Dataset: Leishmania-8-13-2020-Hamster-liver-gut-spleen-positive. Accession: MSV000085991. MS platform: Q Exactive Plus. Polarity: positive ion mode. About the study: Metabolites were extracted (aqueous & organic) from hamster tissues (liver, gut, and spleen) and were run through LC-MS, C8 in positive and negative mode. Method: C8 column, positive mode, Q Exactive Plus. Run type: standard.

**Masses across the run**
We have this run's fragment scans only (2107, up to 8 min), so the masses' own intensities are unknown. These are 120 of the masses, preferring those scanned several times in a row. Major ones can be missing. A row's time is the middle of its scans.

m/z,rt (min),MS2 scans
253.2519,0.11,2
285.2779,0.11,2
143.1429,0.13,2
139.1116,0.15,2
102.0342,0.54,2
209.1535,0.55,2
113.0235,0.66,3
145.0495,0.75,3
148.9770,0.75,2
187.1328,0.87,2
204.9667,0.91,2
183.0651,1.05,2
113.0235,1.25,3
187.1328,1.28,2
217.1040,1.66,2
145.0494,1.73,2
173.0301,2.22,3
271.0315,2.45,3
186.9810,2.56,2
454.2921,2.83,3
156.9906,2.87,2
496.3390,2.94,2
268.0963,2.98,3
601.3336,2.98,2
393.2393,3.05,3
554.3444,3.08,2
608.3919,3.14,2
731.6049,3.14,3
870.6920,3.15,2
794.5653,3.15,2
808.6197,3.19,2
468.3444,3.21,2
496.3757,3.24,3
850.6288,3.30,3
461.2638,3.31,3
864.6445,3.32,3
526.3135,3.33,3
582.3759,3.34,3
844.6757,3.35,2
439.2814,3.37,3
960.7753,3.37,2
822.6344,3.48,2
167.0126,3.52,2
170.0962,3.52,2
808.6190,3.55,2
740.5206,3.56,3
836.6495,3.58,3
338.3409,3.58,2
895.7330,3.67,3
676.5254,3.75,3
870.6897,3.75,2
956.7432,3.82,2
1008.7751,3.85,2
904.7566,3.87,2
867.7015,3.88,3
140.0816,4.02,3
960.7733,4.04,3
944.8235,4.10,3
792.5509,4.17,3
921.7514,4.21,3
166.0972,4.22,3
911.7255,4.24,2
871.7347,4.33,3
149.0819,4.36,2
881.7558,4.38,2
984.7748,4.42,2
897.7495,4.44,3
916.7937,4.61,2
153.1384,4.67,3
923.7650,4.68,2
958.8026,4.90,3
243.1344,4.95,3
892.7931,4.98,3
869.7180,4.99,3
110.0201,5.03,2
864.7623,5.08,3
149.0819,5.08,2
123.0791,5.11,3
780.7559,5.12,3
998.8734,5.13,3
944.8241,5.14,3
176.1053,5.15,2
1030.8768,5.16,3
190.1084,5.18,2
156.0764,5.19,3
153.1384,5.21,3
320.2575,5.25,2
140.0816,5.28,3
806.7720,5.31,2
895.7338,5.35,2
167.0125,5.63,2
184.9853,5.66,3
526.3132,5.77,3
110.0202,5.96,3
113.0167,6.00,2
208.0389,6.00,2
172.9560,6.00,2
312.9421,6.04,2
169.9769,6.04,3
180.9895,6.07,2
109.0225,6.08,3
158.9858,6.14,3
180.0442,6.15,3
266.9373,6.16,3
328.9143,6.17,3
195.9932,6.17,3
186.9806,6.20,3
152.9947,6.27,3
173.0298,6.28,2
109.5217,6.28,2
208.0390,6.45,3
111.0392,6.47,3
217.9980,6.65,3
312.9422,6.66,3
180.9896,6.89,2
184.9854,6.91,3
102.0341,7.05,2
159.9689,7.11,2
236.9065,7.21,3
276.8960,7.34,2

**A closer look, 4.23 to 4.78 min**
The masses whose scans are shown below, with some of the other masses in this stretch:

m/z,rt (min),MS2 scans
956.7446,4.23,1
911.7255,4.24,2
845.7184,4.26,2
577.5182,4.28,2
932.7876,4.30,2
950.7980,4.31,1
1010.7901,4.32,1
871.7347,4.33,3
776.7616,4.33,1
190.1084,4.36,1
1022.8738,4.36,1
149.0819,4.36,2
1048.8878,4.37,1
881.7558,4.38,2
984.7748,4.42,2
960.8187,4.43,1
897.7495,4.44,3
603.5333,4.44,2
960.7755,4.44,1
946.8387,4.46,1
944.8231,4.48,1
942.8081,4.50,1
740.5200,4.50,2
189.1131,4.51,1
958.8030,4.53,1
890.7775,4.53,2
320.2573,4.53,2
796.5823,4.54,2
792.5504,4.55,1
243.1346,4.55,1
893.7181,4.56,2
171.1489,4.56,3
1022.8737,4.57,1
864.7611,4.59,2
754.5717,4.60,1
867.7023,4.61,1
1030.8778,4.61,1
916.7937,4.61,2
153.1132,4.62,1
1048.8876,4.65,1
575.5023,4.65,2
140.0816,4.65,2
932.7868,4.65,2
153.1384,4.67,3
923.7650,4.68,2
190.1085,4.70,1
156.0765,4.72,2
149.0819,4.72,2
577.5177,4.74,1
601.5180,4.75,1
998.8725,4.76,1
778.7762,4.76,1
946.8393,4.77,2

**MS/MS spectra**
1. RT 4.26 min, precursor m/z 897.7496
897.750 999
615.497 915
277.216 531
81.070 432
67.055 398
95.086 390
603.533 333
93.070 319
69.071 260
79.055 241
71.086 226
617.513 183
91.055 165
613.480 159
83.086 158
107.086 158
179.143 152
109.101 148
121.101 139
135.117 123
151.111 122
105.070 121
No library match. No formula scored well. By mass alone: 135.117 C10H15+, 121.101 C9H13+, 109.101 C8H13+, 107.086 C8H11+, 105.070 C8H9+, 95.086 C7H11+, 93.070 C7H9+, 91.055 C7H7+, 83.086 C6H11+, 81.070 C6H9+, 79.055 C6H7+, 71.086 C5H11+, 69.071 C5H9+, 67.055 C5H7+. Commonly read as 91.055 (benzyl or tropylium), though other structures fit.

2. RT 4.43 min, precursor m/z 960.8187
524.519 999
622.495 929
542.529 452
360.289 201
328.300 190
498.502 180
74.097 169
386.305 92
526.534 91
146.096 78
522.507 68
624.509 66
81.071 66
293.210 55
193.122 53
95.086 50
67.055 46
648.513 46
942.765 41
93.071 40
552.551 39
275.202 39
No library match. No formula scored well. By mass alone: 146.096 C10H12N+, 81.071 C6H9+, 74.097 C4H12N+.

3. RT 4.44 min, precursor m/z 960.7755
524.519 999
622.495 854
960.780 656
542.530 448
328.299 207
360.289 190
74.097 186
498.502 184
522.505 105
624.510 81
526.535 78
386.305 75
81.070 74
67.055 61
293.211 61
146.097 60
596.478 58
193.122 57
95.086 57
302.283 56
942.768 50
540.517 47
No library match. No formula scored well. By mass alone: 146.097 C10H12N+, 95.086 C7H11+, 81.070 C6H9+, 74.097 C4H12N+, 67.055 C5H7+.

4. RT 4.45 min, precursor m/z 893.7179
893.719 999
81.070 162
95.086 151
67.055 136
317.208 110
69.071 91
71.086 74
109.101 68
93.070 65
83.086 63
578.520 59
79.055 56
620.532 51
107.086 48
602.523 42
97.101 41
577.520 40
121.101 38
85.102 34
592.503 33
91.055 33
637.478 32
Likely formula C55H98O7 ([M+Na]+, ion C55H98NaO7+). Estimated probability 0.73.
Annotated peaks: 67.055: C5H7+; 69.071: C5H9+; 71.086: C5H11+; 79.055: C6H7+; 81.070: C6H9+; 83.086: C6H11+; 85.102: C6H13+; 91.055: C7H7+; 93.070: C7H9+; 95.086: C7H11+; 97.101: C7H13+; 107.086: C8H11+; 109.101: C8H13+; 121.101: C9H13+; 893.719: precursor

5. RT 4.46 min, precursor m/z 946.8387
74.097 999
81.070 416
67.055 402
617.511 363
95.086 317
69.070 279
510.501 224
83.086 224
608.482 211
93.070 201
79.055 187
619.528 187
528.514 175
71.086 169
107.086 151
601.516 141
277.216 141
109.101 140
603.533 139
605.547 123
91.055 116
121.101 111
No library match. No formula scored well. By mass alone: 121.101 C9H13+, 109.101 C8H13+, 107.086 C8H11+, 95.086 C7H11+, 93.070 C7H9+, 91.055 C7H7+, 83.086 C6H11+, 81.070 C6H9+, 79.055 C6H7+, 74.097 C4H12N+, 71.086 C5H11+, 69.070 C5H9+, 67.055 C5H7+.

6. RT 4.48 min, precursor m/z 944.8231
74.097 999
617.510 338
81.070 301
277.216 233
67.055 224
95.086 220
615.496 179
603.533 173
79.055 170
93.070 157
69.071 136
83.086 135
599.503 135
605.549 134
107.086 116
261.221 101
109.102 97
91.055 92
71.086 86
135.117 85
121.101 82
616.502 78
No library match. No formula scored well. By mass alone: 135.117 C10H15+, 121.101 C9H13+, 109.102 C8H13+, 107.086 C8H11+, 95.086 C7H11+, 93.070 C7H9+, 91.055 C7H7+, 83.086 C6H11+, 81.070 C6H9+, 79.055 C6H7+, 74.097 C4H12N+, 71.086 C5H11+, 69.071 C5H9+, 67.055 C5H7+.

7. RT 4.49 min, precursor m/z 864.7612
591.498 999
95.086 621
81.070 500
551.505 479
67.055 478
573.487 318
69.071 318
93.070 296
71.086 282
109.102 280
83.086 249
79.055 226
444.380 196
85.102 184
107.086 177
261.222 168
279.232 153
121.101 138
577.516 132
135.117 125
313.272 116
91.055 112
Tentative composition C53H102NO7+.
Annotated peaks: 67.055: C5H7+; 69.071: C5H9+; 71.086: C5H11+; 79.055: C6H7+; 81.070: C6H9+; 83.086: C6H11+; 85.102: C6H13+; 91.055: C7H7+; 93.070: C7H9+; 95.086: C7H11+; 107.086: C8H11+; 109.102: C8H13+; 121.101: C9H13+; 135.117: C10H15+; 261.222: C18H29O+; 279.232: C18H31O2+; 551.505: C35H67O4+; 591.498: C37H67O5+

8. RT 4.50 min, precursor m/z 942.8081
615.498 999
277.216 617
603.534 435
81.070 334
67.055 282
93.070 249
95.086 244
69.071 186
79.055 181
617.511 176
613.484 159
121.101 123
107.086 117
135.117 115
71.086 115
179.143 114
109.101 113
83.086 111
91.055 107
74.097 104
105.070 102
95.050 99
Tentative composition C59H108NO7+.
Annotated peaks: 67.055: C5H7+; 69.071: C5H9+; 71.086: C5H11+; 79.055: C6H7+; 81.070: C6H9+; 83.086: C6H11+; 91.055: C7H7+; 93.070: C7H9+; 95.050: C6H7O+; 95.086: C7H11+; 105.070: C8H9+; 107.086: C8H11+; 109.101: C8H13+; 121.101: C9H13+; 135.117: C10H15+; 179.143: C12H19O+; 277.216: C18H29O2+; 603.534: C39H71O4+; 613.484: C39H65O5+; 615.498: C39H67O5+

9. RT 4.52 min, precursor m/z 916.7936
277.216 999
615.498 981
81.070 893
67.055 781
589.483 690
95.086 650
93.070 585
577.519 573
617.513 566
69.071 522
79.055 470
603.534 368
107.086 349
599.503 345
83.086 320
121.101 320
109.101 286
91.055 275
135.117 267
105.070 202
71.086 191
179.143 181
Tentative composition C57H106NO7+.
Annotated peaks: 67.055: C5H7+; 69.071: C5H9+; 71.086: C5H11+; 79.055: C6H7+; 81.070: C6H9+; 83.086: C6H11+; 91.055: C7H7+; 93.070: C7H9+; 95.086: C7H11+; 105.070: C8H9+; 107.086: C8H11+; 109.101: C8H13+; 121.101: C9H13+; 135.117: C10H15+; 179.143: C12H19O+; 277.216: C18H29O2+; 577.519: C37H69O4+; 589.483: C37H65O5+; 599.503: C39H67O4+; 603.534: C39H71O4+; 615.498: C39H67O5+

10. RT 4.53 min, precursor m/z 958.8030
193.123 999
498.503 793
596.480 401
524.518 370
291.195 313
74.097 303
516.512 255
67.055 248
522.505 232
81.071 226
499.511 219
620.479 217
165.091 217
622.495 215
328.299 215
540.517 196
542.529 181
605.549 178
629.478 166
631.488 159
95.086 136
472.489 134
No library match. No formula scored well. By mass alone: 95.086 C7H11+, 81.071 C6H9+, 74.097 C4H12N+, 67.055 C5H7+.

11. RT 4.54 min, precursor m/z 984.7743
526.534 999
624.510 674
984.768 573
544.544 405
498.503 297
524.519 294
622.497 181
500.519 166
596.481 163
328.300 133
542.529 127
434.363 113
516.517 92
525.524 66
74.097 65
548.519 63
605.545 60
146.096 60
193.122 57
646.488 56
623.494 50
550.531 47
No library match. No formula scored well. By mass alone: 146.096 C10H12N+, 74.097 C4H12N+.

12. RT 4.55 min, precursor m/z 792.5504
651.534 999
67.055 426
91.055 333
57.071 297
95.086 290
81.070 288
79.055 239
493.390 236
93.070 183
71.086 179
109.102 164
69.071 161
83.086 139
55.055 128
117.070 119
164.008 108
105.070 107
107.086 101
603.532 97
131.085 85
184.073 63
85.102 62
Composition C45H79NO8P+; not identified further. Estimated probability 1.00. Likely class: Glycerophospholipids.
Annotated peaks: 55.055: C4H7+; 57.071: C4H9+; 67.055: C5H7+; 69.071: C5H9+; 71.086: C5H11+; 79.055: C6H7+; 81.070: C6H9+; 83.086: C6H11+; 85.102: C6H13+; 91.055: C7H7+; 93.070: C7H9+; 95.086: C7H11+; 105.070: C8H9+; 107.086: C8H11+; 109.102: C8H13+; 117.070: C9H9+; 131.085: C10H11+; 184.073: C5H15NO4P+; 493.390: C30H53O5+

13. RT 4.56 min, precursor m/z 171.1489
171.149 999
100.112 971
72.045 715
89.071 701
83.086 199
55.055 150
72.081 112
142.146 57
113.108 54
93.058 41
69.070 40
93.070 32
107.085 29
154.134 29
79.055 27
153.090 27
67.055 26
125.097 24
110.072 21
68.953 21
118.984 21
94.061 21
Likely formula C9H18N2O ([M+H]+, ion C9H19N2O+). Estimated probability 0.76.
Annotated peaks: 55.055: C4H7+; 69.070: C5H9+; 72.045: C3H6NO+ loss of C6H13N; 72.081: C4H10N+ loss of C5H9NO; 83.086: C6H11+ loss of C3H8N2O; 89.071: C3H9N2O+ loss of C6H10; 100.112: C6H14N+ loss of C3H5NO; 113.108: C6H13N2+ loss of C3H6O; 171.149: precursor

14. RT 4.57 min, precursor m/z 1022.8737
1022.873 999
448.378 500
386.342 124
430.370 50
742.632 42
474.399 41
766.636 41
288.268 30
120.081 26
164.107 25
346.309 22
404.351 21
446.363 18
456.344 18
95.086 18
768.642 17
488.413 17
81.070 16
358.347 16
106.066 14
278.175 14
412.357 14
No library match. No formula scored well. By mass alone: 164.107 C10H14NO+, 120.081 C8H10N+.

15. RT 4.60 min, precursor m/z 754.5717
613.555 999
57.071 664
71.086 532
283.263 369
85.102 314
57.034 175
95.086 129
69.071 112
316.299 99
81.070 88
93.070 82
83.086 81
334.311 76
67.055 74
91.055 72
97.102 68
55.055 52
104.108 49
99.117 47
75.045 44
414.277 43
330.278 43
Tentative composition C43H81NO7P+. A better scan would help confirm this. Estimated probability 0.73.
Annotated peaks: 55.055: C4H7+; 57.034: C3H5O+; 57.071: C4H9+; 67.055: C5H7+; 69.071: C5H9+; 71.086: C5H11+; 75.045: C3H7O2+; 81.070: C6H9+; 83.086: C6H11+; 85.102: C6H13+; 91.055: C7H7+; 93.070: C7H9+; 95.086: C7H11+; 97.102: C7H13+; 99.117: C7H15+; 104.108: C5H14NO+; 283.263: C18H35O2+; 334.311: C22H40NO+; 414.277: C22H41NO4P+

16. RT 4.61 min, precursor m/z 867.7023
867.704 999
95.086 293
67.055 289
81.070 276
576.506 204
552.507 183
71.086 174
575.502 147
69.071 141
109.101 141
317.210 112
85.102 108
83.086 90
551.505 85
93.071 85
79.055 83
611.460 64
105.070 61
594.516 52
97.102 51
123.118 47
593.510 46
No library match. No formula scored well. By mass alone: 123.118 C9H15+, 109.101 C8H13+, 105.070 C8H9+, 97.102 C7H13+, 95.086 C7H11+, 93.071 C7H9+, 85.102 C6H13+, 83.086 C6H11+, 81.070 C6H9+, 79.055 C6H7+, 71.086 C5H11+, 69.071 C5H9+, 67.055 C5H7+.

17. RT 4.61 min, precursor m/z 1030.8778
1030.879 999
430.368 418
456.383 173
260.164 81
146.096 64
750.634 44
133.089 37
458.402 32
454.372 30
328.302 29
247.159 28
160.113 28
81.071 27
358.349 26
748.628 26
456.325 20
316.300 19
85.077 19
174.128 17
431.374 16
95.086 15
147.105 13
Tentative composition C67H116NO6+. Estimated probability 0.51.
Annotated peaks: 81.071: C6H9+; 160.113: C11H14N+; 174.128: C12H16N+; 316.300: C22H38N+; 328.302: C23H38N+; 358.349: C25H44N+; 430.368: C28H48NO2+; 456.383: C30H50NO2+; 458.402: C30H52NO2+; 748.628: C49H82NO4+; 1030.879: precursor

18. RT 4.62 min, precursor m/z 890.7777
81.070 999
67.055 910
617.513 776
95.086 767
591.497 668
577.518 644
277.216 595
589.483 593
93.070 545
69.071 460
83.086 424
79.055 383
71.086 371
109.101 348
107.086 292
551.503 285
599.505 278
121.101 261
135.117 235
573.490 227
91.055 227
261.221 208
Tentative composition C55H104NO7+.
Annotated peaks: 67.055: C5H7+; 69.071: C5H9+; 71.086: C5H11+; 79.055: C6H7+; 81.070: C6H9+; 83.086: C6H11+; 91.055: C7H7+; 93.070: C7H9+; 95.086: C7H11+; 107.086: C8H11+; 109.101: C8H13+; 121.101: C9H13+; 135.117: C10H15+; 261.221: C18H29O+; 277.216: C18H29O2+; 551.503: C35H67O4+; 573.490: C37H65O4+; 589.483: C37H65O5+

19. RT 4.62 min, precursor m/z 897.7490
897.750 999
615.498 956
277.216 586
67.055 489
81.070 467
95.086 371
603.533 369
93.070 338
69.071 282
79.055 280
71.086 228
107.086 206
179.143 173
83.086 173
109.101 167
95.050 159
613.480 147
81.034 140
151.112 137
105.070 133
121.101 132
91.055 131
Tentative composition C55H102NaO7+.
Annotated peaks: 67.055: C5H7+; 69.071: C5H9+; 71.086: C5H11+; 79.055: C6H7+; 81.034: C5H5O+; 81.070: C6H9+; 83.086: C6H11+; 91.055: C7H7+; 93.070: C7H9+; 95.050: C6H7O+; 95.086: C7H11+; 105.070: C8H9+; 107.086: C8H11+; 109.101: C8H13+; 121.101: C9H13+; 151.112: C10H15O+; 179.143: C12H19O+; 277.216: C16H30NaO2+; 603.533: C37H72NaO4+; 613.480: C37H66NaO5+; 897.750: precursor

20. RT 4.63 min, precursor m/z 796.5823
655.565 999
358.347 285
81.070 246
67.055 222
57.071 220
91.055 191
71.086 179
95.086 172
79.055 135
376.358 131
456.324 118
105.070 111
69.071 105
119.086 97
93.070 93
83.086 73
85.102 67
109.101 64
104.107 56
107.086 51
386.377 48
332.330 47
Level 3: PE 40:4 | C45H82NO8P | [M+H]+.
Annotated peaks: 57.071: C4H9+; 67.055: C5H7+; 69.071: C5H9+; 71.086: C5H11+; 79.055: C6H7+; 81.070: C6H9+; 83.086: C6H11+; 85.102: C6H13+; 91.055: C7H7+; 93.070: C7H9+; 95.086: C7H11+; 105.070: C8H9+; 107.086: C8H11+; 109.101: C8H13+; 119.086: C9H11+; 358.347: C25H44N+; 376.358: C25H46NO+; 456.324: C25H47NO4P+

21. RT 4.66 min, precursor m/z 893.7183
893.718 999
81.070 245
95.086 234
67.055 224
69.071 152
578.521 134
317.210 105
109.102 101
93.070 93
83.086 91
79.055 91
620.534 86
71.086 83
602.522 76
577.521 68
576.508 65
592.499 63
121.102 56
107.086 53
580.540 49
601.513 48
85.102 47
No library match. No formula scored well. By mass alone: 121.102 C9H13+, 109.102 C8H13+, 107.086 C8H11+, 95.086 C7H11+, 93.070 C7H9+, 85.102 C6H13+, 83.086 C6H11+, 81.070 C6H9+, 79.055 C6H7+, 71.086 C5H11+, 69.071 C5H9+, 67.055 C5H7+.

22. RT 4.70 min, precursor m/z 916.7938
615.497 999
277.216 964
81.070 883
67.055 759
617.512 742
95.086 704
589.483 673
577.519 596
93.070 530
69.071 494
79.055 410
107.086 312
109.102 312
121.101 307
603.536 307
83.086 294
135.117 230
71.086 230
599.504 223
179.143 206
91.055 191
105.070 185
Tentative composition C57H106NO7+. Estimated probability 0.53.
Annotated peaks: 67.055: C5H7+; 69.071: C5H9+; 71.086: C5H11+; 79.055: C6H7+; 81.070: C6H9+; 83.086: C6H11+; 91.055: C7H7+; 93.070: C7H9+; 95.086: C7H11+; 105.070: C8H9+; 107.086: C8H11+; 109.102: C8H13+; 121.101: C9H13+; 135.117: C10H15+; 179.143: C12H19O+; 577.519: C37H69O4+; 589.483: C37H65O5+; 599.504: C39H67O4+; 603.536: C39H71O4+

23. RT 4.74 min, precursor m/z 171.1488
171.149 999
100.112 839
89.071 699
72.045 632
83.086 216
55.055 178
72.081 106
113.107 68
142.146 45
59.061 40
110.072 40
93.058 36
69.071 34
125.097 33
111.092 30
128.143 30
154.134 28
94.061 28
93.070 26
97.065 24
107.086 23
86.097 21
Likely formula C9H18N2O ([M+H]+, ion C9H19N2O+). Estimated probability 0.77.
Annotated peaks: 55.055: C4H7+; 59.061: C2H7N2+; 69.071: C5H9+; 72.045: C3H6NO+ loss of C6H13N; 72.081: C4H10N+ loss of C5H9NO; 83.086: C6H11+ loss of C3H8N2O; 89.071: C3H9N2O+ loss of C6H10; 100.112: C6H14N+ loss of C3H5NO; 113.107: C6H13N2+ loss of C3H6O; 171.149: precursor

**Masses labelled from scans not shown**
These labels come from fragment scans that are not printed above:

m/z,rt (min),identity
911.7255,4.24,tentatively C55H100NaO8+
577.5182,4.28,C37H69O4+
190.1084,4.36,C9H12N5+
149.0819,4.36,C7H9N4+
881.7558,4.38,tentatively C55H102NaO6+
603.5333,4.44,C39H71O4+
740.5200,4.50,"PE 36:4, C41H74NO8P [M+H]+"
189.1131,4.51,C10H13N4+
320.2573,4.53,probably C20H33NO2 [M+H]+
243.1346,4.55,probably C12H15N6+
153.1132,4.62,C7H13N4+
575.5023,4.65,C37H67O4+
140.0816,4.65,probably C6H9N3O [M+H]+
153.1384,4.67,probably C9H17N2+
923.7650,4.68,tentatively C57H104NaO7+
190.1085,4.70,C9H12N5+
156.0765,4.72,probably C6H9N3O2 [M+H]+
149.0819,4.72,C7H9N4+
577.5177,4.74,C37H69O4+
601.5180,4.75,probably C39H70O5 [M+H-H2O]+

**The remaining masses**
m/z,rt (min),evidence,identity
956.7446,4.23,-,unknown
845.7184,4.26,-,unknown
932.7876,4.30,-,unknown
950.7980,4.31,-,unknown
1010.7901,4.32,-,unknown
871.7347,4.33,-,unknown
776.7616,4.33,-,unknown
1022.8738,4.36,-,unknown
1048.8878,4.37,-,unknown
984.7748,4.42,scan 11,unknown
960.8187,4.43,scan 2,unknown
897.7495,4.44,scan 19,tentatively C55H102NaO7+
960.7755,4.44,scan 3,unknown
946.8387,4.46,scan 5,unknown
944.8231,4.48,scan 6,unknown
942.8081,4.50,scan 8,tentatively C59H108NO7+
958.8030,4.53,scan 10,unknown
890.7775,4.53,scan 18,tentatively C55H104NO7+
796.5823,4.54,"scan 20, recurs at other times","PE 40:4, C45H82NO8P [M+H]+ (perhaps background, or a peak's tail)"
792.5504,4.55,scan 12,C45H79NO8P+
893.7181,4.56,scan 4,probably C55H98O7 [M+Na]+
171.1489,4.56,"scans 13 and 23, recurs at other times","probably C9H18N2O [M+H]+ (perhaps background, or a peak's tail)"
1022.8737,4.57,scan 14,unknown
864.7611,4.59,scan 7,tentatively C53H102NO7+
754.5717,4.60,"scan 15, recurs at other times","tentatively C43H81NO7P+ (perhaps background, or a peak's tail)"
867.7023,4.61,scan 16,unknown
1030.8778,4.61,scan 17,tentatively C67H116NO6+
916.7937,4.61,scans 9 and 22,tentatively C57H106NO7+
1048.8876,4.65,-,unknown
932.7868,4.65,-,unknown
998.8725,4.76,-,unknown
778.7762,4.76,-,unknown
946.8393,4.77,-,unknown